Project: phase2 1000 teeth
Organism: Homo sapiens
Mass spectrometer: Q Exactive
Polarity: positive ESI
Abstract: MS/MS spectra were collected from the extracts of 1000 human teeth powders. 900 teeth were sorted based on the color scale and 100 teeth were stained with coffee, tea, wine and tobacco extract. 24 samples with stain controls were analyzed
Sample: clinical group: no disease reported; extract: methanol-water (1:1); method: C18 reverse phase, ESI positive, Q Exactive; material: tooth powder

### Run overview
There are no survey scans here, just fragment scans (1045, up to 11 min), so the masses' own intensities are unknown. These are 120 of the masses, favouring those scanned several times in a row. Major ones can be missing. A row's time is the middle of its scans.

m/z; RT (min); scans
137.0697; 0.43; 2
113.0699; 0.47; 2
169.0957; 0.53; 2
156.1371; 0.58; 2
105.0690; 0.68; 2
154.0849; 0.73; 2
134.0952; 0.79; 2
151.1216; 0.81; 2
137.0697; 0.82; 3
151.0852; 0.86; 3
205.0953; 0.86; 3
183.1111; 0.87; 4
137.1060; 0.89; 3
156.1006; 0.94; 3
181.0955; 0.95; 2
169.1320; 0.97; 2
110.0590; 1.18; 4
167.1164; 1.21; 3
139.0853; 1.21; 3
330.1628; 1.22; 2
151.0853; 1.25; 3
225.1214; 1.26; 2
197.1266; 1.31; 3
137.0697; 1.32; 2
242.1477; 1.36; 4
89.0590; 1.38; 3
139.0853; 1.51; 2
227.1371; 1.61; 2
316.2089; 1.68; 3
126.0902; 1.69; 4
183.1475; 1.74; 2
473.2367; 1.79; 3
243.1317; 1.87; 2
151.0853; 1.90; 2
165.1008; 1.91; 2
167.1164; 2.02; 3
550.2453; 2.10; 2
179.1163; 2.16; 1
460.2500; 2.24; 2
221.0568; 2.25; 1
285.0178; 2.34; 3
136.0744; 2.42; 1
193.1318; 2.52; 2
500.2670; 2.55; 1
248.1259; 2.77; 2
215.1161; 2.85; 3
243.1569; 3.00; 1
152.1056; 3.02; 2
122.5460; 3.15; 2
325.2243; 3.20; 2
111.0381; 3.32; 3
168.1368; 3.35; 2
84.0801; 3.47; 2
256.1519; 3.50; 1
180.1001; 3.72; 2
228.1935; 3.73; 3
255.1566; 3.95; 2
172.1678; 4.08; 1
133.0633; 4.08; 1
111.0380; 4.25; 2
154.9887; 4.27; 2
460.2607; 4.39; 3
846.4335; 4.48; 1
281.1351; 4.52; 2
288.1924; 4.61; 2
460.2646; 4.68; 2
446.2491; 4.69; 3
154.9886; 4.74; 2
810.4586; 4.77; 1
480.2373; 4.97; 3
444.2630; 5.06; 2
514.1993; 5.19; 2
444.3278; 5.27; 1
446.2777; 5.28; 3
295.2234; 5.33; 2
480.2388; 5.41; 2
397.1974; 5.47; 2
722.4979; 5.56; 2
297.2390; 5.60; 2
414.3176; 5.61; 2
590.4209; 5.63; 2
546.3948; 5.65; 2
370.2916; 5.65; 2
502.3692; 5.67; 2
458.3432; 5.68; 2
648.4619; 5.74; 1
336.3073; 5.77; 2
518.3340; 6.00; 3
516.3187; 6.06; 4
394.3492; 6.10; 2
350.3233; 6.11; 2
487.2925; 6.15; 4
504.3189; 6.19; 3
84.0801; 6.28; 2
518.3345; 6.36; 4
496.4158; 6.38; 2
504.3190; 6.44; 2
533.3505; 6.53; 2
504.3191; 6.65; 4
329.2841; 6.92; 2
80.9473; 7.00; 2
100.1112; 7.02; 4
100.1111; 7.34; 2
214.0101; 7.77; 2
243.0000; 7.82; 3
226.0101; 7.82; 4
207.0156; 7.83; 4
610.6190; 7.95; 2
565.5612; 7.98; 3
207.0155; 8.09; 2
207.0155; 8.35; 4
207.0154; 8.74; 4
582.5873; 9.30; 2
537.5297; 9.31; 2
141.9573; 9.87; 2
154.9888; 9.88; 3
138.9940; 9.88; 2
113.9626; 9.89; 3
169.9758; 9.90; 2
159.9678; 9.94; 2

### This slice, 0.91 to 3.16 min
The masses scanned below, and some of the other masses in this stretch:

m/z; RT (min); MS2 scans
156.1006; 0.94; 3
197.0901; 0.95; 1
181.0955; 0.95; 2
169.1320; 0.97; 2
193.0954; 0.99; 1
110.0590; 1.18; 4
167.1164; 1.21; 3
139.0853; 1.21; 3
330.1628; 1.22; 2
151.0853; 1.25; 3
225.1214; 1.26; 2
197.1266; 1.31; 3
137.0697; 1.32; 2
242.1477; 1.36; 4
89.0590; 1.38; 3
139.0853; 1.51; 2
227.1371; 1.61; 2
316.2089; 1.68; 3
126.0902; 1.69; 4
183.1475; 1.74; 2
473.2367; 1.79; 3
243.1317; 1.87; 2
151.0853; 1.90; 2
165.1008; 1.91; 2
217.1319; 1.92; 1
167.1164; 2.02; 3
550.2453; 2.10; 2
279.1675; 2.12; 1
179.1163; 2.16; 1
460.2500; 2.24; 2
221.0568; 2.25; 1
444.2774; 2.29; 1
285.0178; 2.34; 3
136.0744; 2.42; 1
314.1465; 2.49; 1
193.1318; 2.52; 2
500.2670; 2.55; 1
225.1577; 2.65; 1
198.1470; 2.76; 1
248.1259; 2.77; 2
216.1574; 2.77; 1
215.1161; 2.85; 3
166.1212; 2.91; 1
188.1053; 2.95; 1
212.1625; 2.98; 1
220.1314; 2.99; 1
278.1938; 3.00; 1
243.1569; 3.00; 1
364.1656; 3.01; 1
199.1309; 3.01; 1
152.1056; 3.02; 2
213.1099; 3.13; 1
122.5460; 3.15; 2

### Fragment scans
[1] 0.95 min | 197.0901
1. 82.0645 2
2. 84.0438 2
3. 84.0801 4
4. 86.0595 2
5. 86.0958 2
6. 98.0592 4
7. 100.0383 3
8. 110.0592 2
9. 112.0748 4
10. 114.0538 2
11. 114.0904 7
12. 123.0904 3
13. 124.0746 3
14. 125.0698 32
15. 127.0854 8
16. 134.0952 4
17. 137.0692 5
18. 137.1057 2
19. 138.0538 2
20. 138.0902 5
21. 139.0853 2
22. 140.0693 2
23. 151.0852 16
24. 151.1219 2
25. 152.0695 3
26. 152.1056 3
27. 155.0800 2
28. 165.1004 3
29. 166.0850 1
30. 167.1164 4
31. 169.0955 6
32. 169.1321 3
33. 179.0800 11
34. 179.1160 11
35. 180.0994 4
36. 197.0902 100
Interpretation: Composition C9H13N2O3+; not identified further.
Annotated peaks:
- 82.0645 C5H8N+
- 84.0438 C4H6NO+
- 84.0801 C5H10N+
- 86.0595 C4H8NO+
- 98.0592 C5H8NO+ (loss of C4H5NO2)
- 100.0383 C4H6NO2+ (loss of C5H7NO)
- 110.0592 C6H8NO+ (loss of C3H5NO2)
- 112.0748 C6H10NO+ (loss of C3H3NO2)
- 114.0538 C5H8NO2+ (loss of C4H5NO)
- 114.0904 C6H12NO+ (loss of C3HNO2)
- 123.0904 C7H11N2+ (loss of C2H2O3)
- 124.0746 C7H10NO+ (loss of C2H3NO2)
- 125.0698 C6H9N2O+ (loss of C3H4O2)
- 127.0854 C6H11N2O+ (loss of C3H2O2)
- 137.0692 C7H9N2O+ (loss of C2H4O2)
- 138.0538 C7H8NO2+ (loss of C2H5NO)
- 138.0902 C8H12NO+ (loss of CHNO2)
- 139.0853 C7H11N2O+ (loss of C2H2O2)
- 140.0693 C7H10NO2+ (loss of C2H3NO)
- 151.0852 C8H11N2O+ (loss of CH2O2)
- 152.0695 C8H10NO2+ (loss of CH3NO)
- 155.0800 C7H11N2O2+ (loss of C2H2O)
- 169.0955 C8H13N2O2+ (loss of CO)
- 179.0800 C9H11N2O2+ (loss of H2O)
- 197.0902 C9H13N2O3+ precursor

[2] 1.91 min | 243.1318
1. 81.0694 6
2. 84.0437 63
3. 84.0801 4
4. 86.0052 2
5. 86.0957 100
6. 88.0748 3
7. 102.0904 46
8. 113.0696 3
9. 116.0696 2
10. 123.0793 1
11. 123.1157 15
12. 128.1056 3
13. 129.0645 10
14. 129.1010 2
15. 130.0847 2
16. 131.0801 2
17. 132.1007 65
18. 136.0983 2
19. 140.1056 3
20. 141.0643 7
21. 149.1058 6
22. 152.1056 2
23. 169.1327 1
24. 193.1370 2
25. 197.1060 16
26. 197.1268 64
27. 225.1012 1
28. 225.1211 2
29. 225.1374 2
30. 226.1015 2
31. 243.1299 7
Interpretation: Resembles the [M+H]+ spectrum of Pyroglutamylvaline (CC(C)C(NC(=O)C1CCC(=O)N1)C(=O)O, m/z 229.1183); the precursor differs by +CH2. Likely C11H18N2O4, observed as [M+H]+. The formula is firmer than the structure.
Annotated peaks:
- 84.0437 C4H6NO+
- 84.0801 C5H10N+
- 86.0957 C5H12N+
- 116.0696 C5H10NO2+
- 129.0645 C5H9N2O2+
- 130.0847 C6H12NO2+
- 132.1007 C6H14NO2+
- 152.1056 C9H14NO+ (loss of C2H5NO3)
- 169.1327 C9H17N2O+ (loss of C2H2O3)
- 197.1268 C10H17N2O2+ (loss of CH2O2)
- 225.1211 C11H17N2O3+ (loss of H2O)
- 243.1299 C11H19N2O4+ precursor

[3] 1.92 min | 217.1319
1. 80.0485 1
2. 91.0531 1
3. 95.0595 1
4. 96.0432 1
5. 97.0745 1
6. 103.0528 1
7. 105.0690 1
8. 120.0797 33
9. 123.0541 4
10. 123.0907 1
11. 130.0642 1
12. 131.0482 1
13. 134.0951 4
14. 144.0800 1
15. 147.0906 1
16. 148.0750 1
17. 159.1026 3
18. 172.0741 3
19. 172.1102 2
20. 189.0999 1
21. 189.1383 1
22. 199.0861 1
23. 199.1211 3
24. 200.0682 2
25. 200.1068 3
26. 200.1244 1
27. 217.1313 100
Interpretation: Composition C13H17N2O+; not identified further.
Annotated peaks:
- 120.0797 C8H10N+ (loss of C5H7NO)
- 123.0541 C6H7N2O+ (loss of C7H10)
- 134.0951 C9H12N+ (loss of C4H5NO)
- 172.0741 C11H10NO+ (loss of C2H7N)
- 172.1102 C12H14N+ (loss of CH3NO)
- 199.1211 C13H15N2+ (loss of H2O)
- 217.1313 C13H17N2O+ precursor

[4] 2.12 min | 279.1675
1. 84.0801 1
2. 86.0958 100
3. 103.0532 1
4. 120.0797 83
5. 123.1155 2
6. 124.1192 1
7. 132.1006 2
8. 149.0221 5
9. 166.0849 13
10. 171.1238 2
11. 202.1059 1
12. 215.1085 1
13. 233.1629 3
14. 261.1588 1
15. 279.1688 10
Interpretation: [M+H]+, C15H22N2O3, CC(C)CC(N)C(=O)NC(Cc1ccccc1)C(=O)O, H-Leu-Phe-OH [level 2] Isomers are not excluded.
Annotated peaks:
- 84.0801 C5H10N+
- 86.0958 C5H12N+
- 103.0532 C8H7+
- 120.0797 C8H10N+
- 166.0849 C9H12NO2+
- 279.1688 C15H23N2O3+ precursor

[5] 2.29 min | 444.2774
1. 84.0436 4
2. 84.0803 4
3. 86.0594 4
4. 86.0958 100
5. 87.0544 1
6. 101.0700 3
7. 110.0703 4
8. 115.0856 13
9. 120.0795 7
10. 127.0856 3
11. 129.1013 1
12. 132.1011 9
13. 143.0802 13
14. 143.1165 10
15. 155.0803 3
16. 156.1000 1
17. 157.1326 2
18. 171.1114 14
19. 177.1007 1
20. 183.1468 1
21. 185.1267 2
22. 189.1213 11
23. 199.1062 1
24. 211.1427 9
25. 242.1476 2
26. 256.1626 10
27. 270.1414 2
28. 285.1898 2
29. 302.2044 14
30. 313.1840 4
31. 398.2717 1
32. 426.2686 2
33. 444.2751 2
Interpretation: C20H38N5O6+; most likely C20H37N5O6 as [M+H]+. No structure assigned.
Annotated peaks:
- 86.0958 C5H12N+
- 115.0856 C5H11N2O+
- 120.0795 C8H10N+
- 132.1011 C6H14NO2+
- 143.0802 C6H11N2O2+
- 143.1165 C7H15N2O+
- 171.1114 C8H15N2O2+
- 189.1213 C8H17N2O3+
- 211.1427 C11H19N2O2+
- 256.1626 C12H22N3O3+
- 302.2044 C14H28N3O4+
- 313.1840 C14H25N4O4+
- 444.2751 C20H38N5O6+ precursor

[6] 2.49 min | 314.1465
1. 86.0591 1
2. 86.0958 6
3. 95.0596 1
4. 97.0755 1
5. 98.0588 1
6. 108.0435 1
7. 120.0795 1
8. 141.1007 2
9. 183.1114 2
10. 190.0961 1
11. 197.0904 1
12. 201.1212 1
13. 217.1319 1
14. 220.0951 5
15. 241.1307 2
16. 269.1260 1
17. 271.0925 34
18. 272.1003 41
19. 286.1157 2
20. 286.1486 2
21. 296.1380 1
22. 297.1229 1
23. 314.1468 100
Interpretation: Ion C17H20N3O3+; neutral C17H19N3O3, RDBE 10; structure open.
Annotated peaks:
- 86.0958 C5H12N+
- 141.1007 C7H13N2O+
- 183.1114 C9H15N2O2+
- 220.0951 C12H14NO3+ (loss of C5H6N2)
- 271.0925 C14H13N3O3+•
- 272.1003 C14H14N3O3+ (loss of C3H6)
- 286.1157 C15H16N3O3+ (loss of C2H4)
- 314.1468 C17H20N3O3+ precursor

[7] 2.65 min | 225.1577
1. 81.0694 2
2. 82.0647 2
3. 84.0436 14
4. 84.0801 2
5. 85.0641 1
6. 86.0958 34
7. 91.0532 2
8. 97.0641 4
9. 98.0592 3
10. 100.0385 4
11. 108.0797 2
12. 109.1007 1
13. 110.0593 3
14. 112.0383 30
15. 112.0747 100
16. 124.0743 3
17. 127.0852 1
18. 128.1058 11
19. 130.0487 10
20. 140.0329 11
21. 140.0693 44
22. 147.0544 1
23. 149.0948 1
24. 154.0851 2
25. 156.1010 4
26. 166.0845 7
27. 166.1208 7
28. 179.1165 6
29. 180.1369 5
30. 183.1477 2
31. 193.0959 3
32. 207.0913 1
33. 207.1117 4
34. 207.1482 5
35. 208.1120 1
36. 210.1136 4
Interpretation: Composition C12H21N2O2+; not identified further.
Annotated peaks:
- 84.0436 C4H6NO+
- 86.0958 C5H12N+
- 97.0641 C6H9O+
- 100.0385 C4H6NO2+
- 112.0383 C5H6NO2+
- 112.0747 C6H10NO+
- 128.1058 C7H14NO+ (loss of C5H7NO)
- 140.0693 C7H10NO2+ (loss of C5H11N)
- 166.0845 C9H12NO2+ (loss of C3H9N)
- 166.1208 C10H16NO+ (loss of C2H5NO)
- 179.1165 C10H15N2O+ (loss of C2H6O)
- 180.1369 C11H18NO+ (loss of CH3NO)
- 207.1482 C12H19N2O+ (loss of H2O)

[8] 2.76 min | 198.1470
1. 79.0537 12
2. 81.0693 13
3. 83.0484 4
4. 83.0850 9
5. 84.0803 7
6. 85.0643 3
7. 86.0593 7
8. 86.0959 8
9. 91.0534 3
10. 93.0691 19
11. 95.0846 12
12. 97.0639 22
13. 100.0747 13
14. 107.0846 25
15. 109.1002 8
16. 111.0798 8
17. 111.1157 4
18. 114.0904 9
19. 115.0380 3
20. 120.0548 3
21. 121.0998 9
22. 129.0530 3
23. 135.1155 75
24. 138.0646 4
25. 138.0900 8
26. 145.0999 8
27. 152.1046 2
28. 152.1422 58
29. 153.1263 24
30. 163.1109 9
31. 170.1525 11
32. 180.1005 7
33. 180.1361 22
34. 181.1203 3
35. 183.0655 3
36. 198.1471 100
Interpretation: Composition C11H20NO2+; not identified further.
Annotated peaks:
- 79.0537 C6H7+
- 81.0693 C6H9+
- 83.0484 C5H7O+
- 83.0850 C6H11+
- 84.0803 C5H10N+
- 85.0643 C5H9O+
- 86.0593 C4H8NO+
- 86.0959 C5H12N+
- 93.0691 C7H9+
- 95.0846 C7H11+
- 97.0639 C6H9O+
- 100.0747 C5H10NO+ (loss of C6H10O)
- 107.0846 C8H11+ (loss of C3H9NO2)
- 109.1002 C8H13+ (loss of C3H7NO2)
- 111.0798 C7H11O+ (loss of C4H9NO)
- 111.1157 C8H15+ (loss of C3H5NO2)
- 114.0904 C6H12NO+ (loss of C5H8O)
- 121.0998 C9H13+ (loss of C2H7NO2)
- 135.1155 C10H15+ (loss of CH5NO2)
- 138.0900 C8H12NO+ (loss of C3H8O)
- 145.0999 C11H13+ (loss of 2 H2O + NH3)
- 152.1422 C10H18N+ (loss of CH2O2)
- 153.1263 C10H17O+ (loss of CH3NO)
- 163.1109 C11H15O+ (loss of H2O + NH3)
- 170.1525 C10H20NO+ (loss of CO)
- 180.1361 C11H18NO+ (loss of H2O)
- 181.1203 C11H17O2+ (loss of NH3)
- 198.1471 C11H20NO2+ precursor

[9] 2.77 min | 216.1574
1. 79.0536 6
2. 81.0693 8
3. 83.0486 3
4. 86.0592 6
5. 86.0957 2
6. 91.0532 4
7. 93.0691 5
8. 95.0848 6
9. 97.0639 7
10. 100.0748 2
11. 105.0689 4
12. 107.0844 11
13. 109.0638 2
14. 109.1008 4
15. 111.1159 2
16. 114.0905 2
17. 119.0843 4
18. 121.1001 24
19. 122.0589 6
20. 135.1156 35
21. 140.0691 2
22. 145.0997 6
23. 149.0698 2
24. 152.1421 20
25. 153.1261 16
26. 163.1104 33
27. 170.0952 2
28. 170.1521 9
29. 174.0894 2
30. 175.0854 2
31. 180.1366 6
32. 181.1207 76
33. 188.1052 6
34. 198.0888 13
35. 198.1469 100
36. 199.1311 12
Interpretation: C11H22NO3+; most likely C11H21NO3 as [M+H]+. No structure assigned.
Possible structures for C11H21NO3 [M+H]+ (probability):
- 0.19 11-amino-11-oxoundecanoic acid, NC(=O)CCCCCCCCCC(=O)O (in silico)
- 0.03 11-amino-2-oxoundecanoic acid, NCCCCCCCCCC(=O)C(=O)O
- 0.78 none of these
Annotated peaks:
- 79.0536 C6H7+
- 81.0693 C6H9+
- 86.0592 C4H8NO+
- 91.0532 C7H7+
- 93.0691 C7H9+
- 95.0848 C7H11+
- 97.0639 C6H9O+
- 105.0689 C8H9+
- 107.0844 C8H11+
- 119.0843 C9H11+
- 121.1001 C9H13+
- 135.1156 C10H15+
- 145.0997 C11H13+
- 152.1421 C10H18N+ (loss of CH2O2 + H2O)
- 153.1261 C10H17O+ (loss of CH5NO2)
- 163.1104 C11H15O+ (loss of 2 H2O + NH3)
- 170.1521 C10H20NO+ (loss of CH2O2)
- 180.1366 C11H18NO+ (loss of 2 H2O)
- 181.1207 C11H17O2+ (loss of H2O + NH3)
- 198.1469 C11H20NO2+ (loss of H2O)
- 199.1311 C11H19O3+ (loss of NH3)

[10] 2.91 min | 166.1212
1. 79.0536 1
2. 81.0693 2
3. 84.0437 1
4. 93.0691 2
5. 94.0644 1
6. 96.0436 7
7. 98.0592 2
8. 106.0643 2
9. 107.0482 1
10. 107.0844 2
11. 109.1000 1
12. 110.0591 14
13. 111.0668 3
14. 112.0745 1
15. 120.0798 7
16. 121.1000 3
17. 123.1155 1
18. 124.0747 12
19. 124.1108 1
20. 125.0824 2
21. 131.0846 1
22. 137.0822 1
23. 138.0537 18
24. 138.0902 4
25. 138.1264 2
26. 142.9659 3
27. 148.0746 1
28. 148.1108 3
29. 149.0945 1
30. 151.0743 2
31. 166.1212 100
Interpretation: Composition C10H16NO+; not identified further.
Annotated peaks:
- 81.0693 C6H9+ (loss of C4H7NO)
- 84.0437 C4H6NO+ (loss of C6H10)
- 93.0691 C7H9+ (loss of C3H7NO)
- 94.0644 C6H8N+ (loss of C4H8O)
- 96.0436 C5H6NO+ (loss of C5H10)
- 98.0592 C5H8NO+ (loss of C5H8)
- 106.0643 C7H8N+ (loss of C3H8O)
- 107.0844 C8H11+ (loss of C2H5NO)
- 109.1000 C8H13+ (loss of C2H3NO)
- 110.0591 C6H8NO+ (loss of C4H8)
- 120.0798 C8H10N+ (loss of C2H6O)
- 121.1000 C9H13+ (loss of CH3NO)
- 123.1155 C9H15+ (loss of HNCO)
- 124.0747 C7H10NO+ (loss of C3H6)
- 124.1108 C8H14N+ (loss of C2H2O)
- 138.0902 C8H12NO+ (loss of C2H4)
- 138.1264 C9H16N+ (loss of CO)
- 148.1108 C10H14N+ (loss of H2O)
- 149.0945 C10H13O+ (loss of NH3)
- 166.1212 C10H16NO+ precursor

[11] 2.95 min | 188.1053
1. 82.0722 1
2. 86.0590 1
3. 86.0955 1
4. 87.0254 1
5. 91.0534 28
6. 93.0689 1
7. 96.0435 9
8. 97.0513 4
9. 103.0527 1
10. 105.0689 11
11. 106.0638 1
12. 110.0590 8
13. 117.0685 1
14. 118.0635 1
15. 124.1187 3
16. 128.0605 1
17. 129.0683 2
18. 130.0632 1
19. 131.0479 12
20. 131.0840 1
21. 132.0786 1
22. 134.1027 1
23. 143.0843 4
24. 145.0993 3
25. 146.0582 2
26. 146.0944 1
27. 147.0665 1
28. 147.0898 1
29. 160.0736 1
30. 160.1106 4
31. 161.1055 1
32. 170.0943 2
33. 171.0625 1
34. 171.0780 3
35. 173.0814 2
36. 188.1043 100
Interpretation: Composition C12H14NO+; not identified further.
Annotated peaks:
- 91.0534 C7H7+ (loss of C5H7NO)
- 96.0435 C5H6NO+ (loss of C7H8)
- 103.0527 C8H7+ (loss of C4H7NO)
- 105.0689 C8H9+ (loss of C4H5NO)
- 110.0590 C6H8NO+ (loss of C6H6)
- 129.0683 C10H9+ (loss of C2H5NO)
- 131.0479 C9H7O+ (loss of C3H7N)
- 143.0843 C11H11+ (loss of CH3NO)
- 145.0993 C11H13+ (loss of HNCO)
- 146.0582 C9H8NO+ (loss of C3H6)
- 160.1106 C11H14N+ (loss of CO)
- 170.0943 C12H12N+ (loss of H2O)
- 171.0780 C12H11O+ (loss of NH3)
- 188.1043 C12H14NO+ precursor

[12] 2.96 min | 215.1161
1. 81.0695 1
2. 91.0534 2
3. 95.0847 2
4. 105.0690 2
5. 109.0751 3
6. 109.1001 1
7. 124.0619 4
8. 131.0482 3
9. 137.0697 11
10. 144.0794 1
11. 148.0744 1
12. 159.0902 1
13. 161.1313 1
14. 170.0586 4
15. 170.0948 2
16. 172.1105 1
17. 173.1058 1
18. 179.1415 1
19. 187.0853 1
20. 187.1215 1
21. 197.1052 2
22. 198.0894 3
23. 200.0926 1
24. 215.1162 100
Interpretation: C13H15N2O+; most likely C13H14N2O as [M+H]+. No structure assigned.
Annotated peaks:
- 81.0695 C6H9+
- 91.0534 C7H7+
- 95.0847 C7H11+
- 105.0690 C8H9+
- 109.0751 C6H9N2+
- 124.0619 C6H8N2O+•
- 131.0482 C9H7O+ (loss of C4H8N2)
- 137.0697 C7H9N2O+ (loss of C6H6)
- 144.0794 C10H10N+ (loss of C3H5NO)
- 148.0744 C9H10NO+ (loss of C4H5N)
- 159.0902 C10H11N2+ (loss of C3H4O)
- 170.0586 C11H8NO+ (loss of C2H7N)
- 170.0948 C12H12N+ (loss of CH3NO)
- 172.1105 C12H14N+ (loss of HNCO)
- 173.1058 C11H13N2+ (loss of C2H2O)
- 187.0853 C11H11N2O+ (loss of C2H4)
- 187.1215 C12H15N2+ (loss of CO)
- 197.1052 C13H13N2+ (loss of H2O)
- 198.0894 C13H12NO+ (loss of NH3)
- 200.0926 C12H12N2O+•
- 215.1162 C13H15N2O+ precursor

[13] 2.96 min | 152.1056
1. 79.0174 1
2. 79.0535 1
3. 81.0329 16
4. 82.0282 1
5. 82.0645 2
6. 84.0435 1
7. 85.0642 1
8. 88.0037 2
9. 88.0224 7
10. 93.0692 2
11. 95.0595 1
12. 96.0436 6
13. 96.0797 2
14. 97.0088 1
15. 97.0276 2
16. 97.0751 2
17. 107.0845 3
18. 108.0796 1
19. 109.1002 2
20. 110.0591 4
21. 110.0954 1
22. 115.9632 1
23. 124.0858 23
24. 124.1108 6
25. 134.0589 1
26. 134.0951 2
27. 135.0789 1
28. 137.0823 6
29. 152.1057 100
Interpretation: C9H14NO+; most likely C9H13NO as [M+H]+. No structure assigned.
Annotated peaks:
- 79.0174 C5H3O+ (loss of C4H11N)
- 81.0329 C5H5O+ (loss of C4H9N)
- 82.0282 C4H4NO+ (loss of C5H10)
- 82.0645 C5H8N+ (loss of C4H6O)
- 85.0642 C5H9O+ (loss of C4H5N)
- 93.0692 C7H9+ (loss of C2H5NO)
- 96.0436 C5H6NO+ (loss of C4H8)
- 96.0797 C6H10N+ (loss of C3H4O)
- 107.0845 C8H11+ (loss of CH3NO)
- 109.1002 C8H13+ (loss of HNCO)
- 110.0591 C6H8NO+ (loss of C3H6)
- 110.0954 C7H12N+ (loss of C2H2O)
- 124.1108 C8H14N+ (loss of CO)
- 134.0951 C9H12N+ (loss of H2O)
- 135.0789 C9H11O+ (loss of NH3)
- 137.0823 C8H11NO+•
- 152.1057 C9H14NO+ precursor

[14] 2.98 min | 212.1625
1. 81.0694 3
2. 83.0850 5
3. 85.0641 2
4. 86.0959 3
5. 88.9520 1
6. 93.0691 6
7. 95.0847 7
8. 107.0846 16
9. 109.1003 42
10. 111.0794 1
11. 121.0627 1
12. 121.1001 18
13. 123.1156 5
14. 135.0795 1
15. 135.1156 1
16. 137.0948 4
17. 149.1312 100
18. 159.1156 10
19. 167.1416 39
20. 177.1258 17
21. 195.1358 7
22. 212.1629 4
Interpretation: Composition C12H22NO2+; not identified further.
Annotated peaks:
- 83.0850 C6H11+
- 93.0691 C7H9+
- 95.0847 C7H11+
- 107.0846 C8H11+
- 109.1003 C8H13+
- 121.1001 C9H13+ (loss of C3H9NO2)
- 123.1156 C9H15+ (loss of C3H7NO2)
- 137.0948 C9H13O+ (loss of C3H9NO)
- 149.1312 C11H17+ (loss of CH5NO2)
- 159.1156 C12H15+ (loss of 2 H2O + NH3)
- 167.1416 C11H19O+ (loss of CH3NO)
- 177.1258 C12H17O+ (loss of H2O + NH3)
- 195.1358 C12H19O2+ (loss of NH3)
- 212.1629 C12H22NO2+ precursor

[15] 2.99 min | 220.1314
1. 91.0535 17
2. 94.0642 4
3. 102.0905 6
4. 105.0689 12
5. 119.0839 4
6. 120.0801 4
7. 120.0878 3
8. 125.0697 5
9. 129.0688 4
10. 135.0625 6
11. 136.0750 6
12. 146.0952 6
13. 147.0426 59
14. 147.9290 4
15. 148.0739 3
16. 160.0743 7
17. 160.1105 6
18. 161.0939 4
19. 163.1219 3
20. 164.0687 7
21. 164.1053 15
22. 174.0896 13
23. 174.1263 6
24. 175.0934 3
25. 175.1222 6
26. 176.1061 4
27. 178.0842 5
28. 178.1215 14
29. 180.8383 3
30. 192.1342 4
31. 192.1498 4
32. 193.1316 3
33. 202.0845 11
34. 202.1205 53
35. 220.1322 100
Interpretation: Composition C13H18NO2+; not identified further.
Annotated peaks:
- 91.0535 C7H7+
- 94.0642 C6H8N+
- 102.0905 C5H12NO+
- 105.0689 C8H9+
- 119.0839 C9H11+
- 120.0801 C8H10N+
- 129.0688 C10H9+ (loss of C3H9NO2)
- 136.0750 C8H10NO+ (loss of C5H8O)
- 146.0952 C10H12N+ (loss of C3H6O2)
- 147.0426 C9H7O2+ (loss of C4H11N)
- 148.0739 C9H10NO+ (loss of C4H8O)
- 160.0743 C10H10NO+ (loss of C3H8O)
- 160.1105 C11H14N+ (loss of C2H4O2)
- 161.0939 C11H13O+ (loss of C2H5NO)
- 164.0687 C9H10NO2+ (loss of C4H8)
- 164.1053 C10H14NO+ (loss of C3H4O)
- 174.0896 C11H12NO+ (loss of C2H6O)
- 174.1263 C12H16N+ (loss of CH2O2)
- 176.1061 C11H14NO+ (loss of C2H4O)
- 178.0842 C10H12NO2+ (loss of C3H6)
- 178.1215 C11H16NO+ (loss of C2H2O)
- 202.1205 C13H16NO+ (loss of H2O)
- 220.1322 C13H18NO2+ precursor

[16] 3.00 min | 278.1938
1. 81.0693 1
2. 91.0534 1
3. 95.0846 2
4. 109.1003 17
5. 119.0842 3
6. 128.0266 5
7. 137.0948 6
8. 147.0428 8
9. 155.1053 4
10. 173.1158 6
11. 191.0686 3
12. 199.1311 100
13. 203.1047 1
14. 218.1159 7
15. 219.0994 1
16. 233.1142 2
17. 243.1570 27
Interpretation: C13H28NO5+; most likely C13H24O5 as [M+NH4]+. No structure assigned.
Possible structures for C13H24O5 [M+NH4]+ (probability):
- 0.13 O=CCCCCCCCC(=O)OCCOCCO (in silico)
- 0.87 none of these
Annotated peaks:
- 109.1003 C8H13+
- 137.0948 C9H13O+
- 173.1158 C9H17O3+
- 199.1311 C11H19O3+
- 243.1570 C13H23O4+ (loss of H2O + NH3)

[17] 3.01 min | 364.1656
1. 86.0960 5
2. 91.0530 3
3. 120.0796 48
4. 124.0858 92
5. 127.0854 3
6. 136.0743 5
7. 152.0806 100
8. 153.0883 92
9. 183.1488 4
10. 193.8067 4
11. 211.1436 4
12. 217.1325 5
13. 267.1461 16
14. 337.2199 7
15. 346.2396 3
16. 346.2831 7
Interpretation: Formula candidates: C18H26N3O3S+, score 0.76. If right, neutral C18H25N3O3S, [M+H]+. If C18H26N3O3S+: peaks explained: 267.1461 C17H19N2O+, 217.1325 C13H17N2O+, 152.0806 C7H10N3O+, 136.0743 C8H10NO+, 124.0858 C6H10N3+, 120.0796 C8H10N+, 86.0960 C5H12N+.

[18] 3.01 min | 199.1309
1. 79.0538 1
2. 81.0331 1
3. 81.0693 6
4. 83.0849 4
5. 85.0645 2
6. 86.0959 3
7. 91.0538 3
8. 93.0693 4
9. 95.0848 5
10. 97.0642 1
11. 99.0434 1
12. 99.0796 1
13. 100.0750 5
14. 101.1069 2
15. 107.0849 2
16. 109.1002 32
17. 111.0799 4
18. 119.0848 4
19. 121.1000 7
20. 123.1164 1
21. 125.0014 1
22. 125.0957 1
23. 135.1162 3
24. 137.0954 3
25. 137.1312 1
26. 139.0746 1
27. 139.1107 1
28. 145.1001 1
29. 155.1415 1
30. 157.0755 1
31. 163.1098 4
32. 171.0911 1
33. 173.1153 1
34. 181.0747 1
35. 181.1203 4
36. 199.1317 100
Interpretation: Composition C11H19O3+; not identified further.
Annotated peaks:
- 79.0538 C6H7+
- 81.0693 C6H9+
- 83.0849 C6H11+
- 85.0645 C5H9O+
- 91.0538 C7H7+
- 93.0693 C7H9+
- 95.0848 C7H11+
- 107.0849 C8H11+ (loss of C3H8O3)
- 109.1002 C8H13+ (loss of C3H6O3)
- 111.0799 C7H11O+ (loss of C4H8O2)
- 119.0848 C9H11+
- 121.1000 C9H13+ (loss of C2H6O3)
- 135.1162 C10H15+ (loss of CH2O2 + H2O)
- 137.0954 C9H13O+ (loss of C2H6O2)
- 163.1098 C11H15O+ (loss of 2 H2O)
- 181.1203 C11H17O2+ (loss of H2O)
- 199.1317 C11H19O3+ precursor

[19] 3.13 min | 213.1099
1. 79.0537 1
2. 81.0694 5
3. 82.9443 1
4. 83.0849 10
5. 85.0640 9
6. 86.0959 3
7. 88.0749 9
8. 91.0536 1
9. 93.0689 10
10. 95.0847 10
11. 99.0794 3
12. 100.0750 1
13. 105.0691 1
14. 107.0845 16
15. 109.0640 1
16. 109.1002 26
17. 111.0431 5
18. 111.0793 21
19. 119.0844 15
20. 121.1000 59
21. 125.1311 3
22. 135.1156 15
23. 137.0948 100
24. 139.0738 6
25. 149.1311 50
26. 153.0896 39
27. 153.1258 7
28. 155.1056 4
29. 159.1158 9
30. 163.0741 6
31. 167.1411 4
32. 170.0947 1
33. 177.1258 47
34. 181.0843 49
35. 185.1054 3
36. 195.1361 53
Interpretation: Composition C11H17O4+; not identified further.
Annotated peaks:
- 81.0694 C6H9+
- 83.0849 C6H11+
- 85.0640 C5H9O+
- 93.0689 C7H9+
- 95.0847 C7H11+
- 107.0845 C8H11+
- 109.1002 C8H13+
- 111.0431 C6H7O2+
- 111.0793 C7H11O+
- 119.0844 C9H11+ (loss of C2H6O4)
- 121.1000 C9H13+ (loss of C2H4O4)
- 135.1156 C10H15+ (loss of CH2O4)
- 137.0948 C9H13O+ (loss of C2H4O3)
- 139.0738 C8H11O2+ (loss of C3H6O2)
- 153.0896 C9H13O2+ (loss of C2H4O2)
- 155.1056 C9H15O2+ (loss of C2H2O2)
- 163.0741 C10H11O2+
- 181.0843 C10H13O3+ (loss of CH4O)

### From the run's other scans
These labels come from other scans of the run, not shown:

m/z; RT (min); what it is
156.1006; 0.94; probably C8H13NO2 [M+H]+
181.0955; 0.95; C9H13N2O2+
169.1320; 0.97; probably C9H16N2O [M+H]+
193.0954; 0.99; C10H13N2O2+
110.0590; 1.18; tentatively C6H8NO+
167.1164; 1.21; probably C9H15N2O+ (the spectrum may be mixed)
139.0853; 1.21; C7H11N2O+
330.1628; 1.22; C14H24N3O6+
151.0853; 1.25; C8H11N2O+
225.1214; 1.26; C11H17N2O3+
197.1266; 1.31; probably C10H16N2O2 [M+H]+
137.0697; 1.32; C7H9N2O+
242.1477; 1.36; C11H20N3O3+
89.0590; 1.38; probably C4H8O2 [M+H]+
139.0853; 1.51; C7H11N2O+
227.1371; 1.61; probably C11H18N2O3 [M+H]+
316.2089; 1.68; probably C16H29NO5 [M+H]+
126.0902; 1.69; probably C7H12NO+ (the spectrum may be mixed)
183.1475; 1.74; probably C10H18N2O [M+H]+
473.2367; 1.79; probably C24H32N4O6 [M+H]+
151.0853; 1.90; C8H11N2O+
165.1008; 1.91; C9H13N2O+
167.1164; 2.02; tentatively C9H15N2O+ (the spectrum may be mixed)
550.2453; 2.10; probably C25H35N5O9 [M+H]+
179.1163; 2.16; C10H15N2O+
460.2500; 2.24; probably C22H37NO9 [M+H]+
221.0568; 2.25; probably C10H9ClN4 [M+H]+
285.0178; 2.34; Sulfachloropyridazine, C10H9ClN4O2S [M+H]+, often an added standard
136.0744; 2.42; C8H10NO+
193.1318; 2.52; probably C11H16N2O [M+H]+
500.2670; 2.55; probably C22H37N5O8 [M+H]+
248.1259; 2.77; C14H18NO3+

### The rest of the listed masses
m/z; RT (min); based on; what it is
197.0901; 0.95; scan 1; C9H13N2O3+
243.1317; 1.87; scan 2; probably C11H18N2O4 [M+H]+
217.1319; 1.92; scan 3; C13H17N2O+
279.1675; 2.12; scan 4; putatively H-Leu-Phe-OH or an isomer, C15H22N2O3 [M+H]+
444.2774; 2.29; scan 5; probably C20H37N5O6 [M+H]+
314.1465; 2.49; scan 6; C17H20N3O3+
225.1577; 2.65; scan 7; C12H21N2O2+
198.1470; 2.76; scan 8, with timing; probably [M+H-H2O]+ of the molecule that gives 216.1574 (C11H21NO3)
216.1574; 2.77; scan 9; probably C11H21NO3 [M+H]+
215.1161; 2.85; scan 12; probably C13H14N2O [M+H]+
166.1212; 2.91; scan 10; C10H16NO+
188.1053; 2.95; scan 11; C12H14NO+
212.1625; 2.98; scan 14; C12H22NO2+
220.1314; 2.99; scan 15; C13H18NO2+
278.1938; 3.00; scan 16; probably C13H24O5 [M+NH4]+
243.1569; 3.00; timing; probably [M+H-H2O]+ of the molecule that gives 278.1938 (C13H24O5)
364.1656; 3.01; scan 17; unassigned
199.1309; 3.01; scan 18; C11H19O3+
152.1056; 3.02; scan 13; probably C9H13NO [M+H]+
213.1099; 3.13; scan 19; C11H17O4+
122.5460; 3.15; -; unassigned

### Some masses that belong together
- At 2.77 min, 2 masses probably come from one molecule, C11H21NO3: 216.1574 [M+H]+ and 198.1470 [M+H-H2O]+.
- At 3.00 min, 2 masses probably come from one molecule, C13H24O5: 278.1938 [M+NH4]+ and 243.1569 [M+H-H2O]+.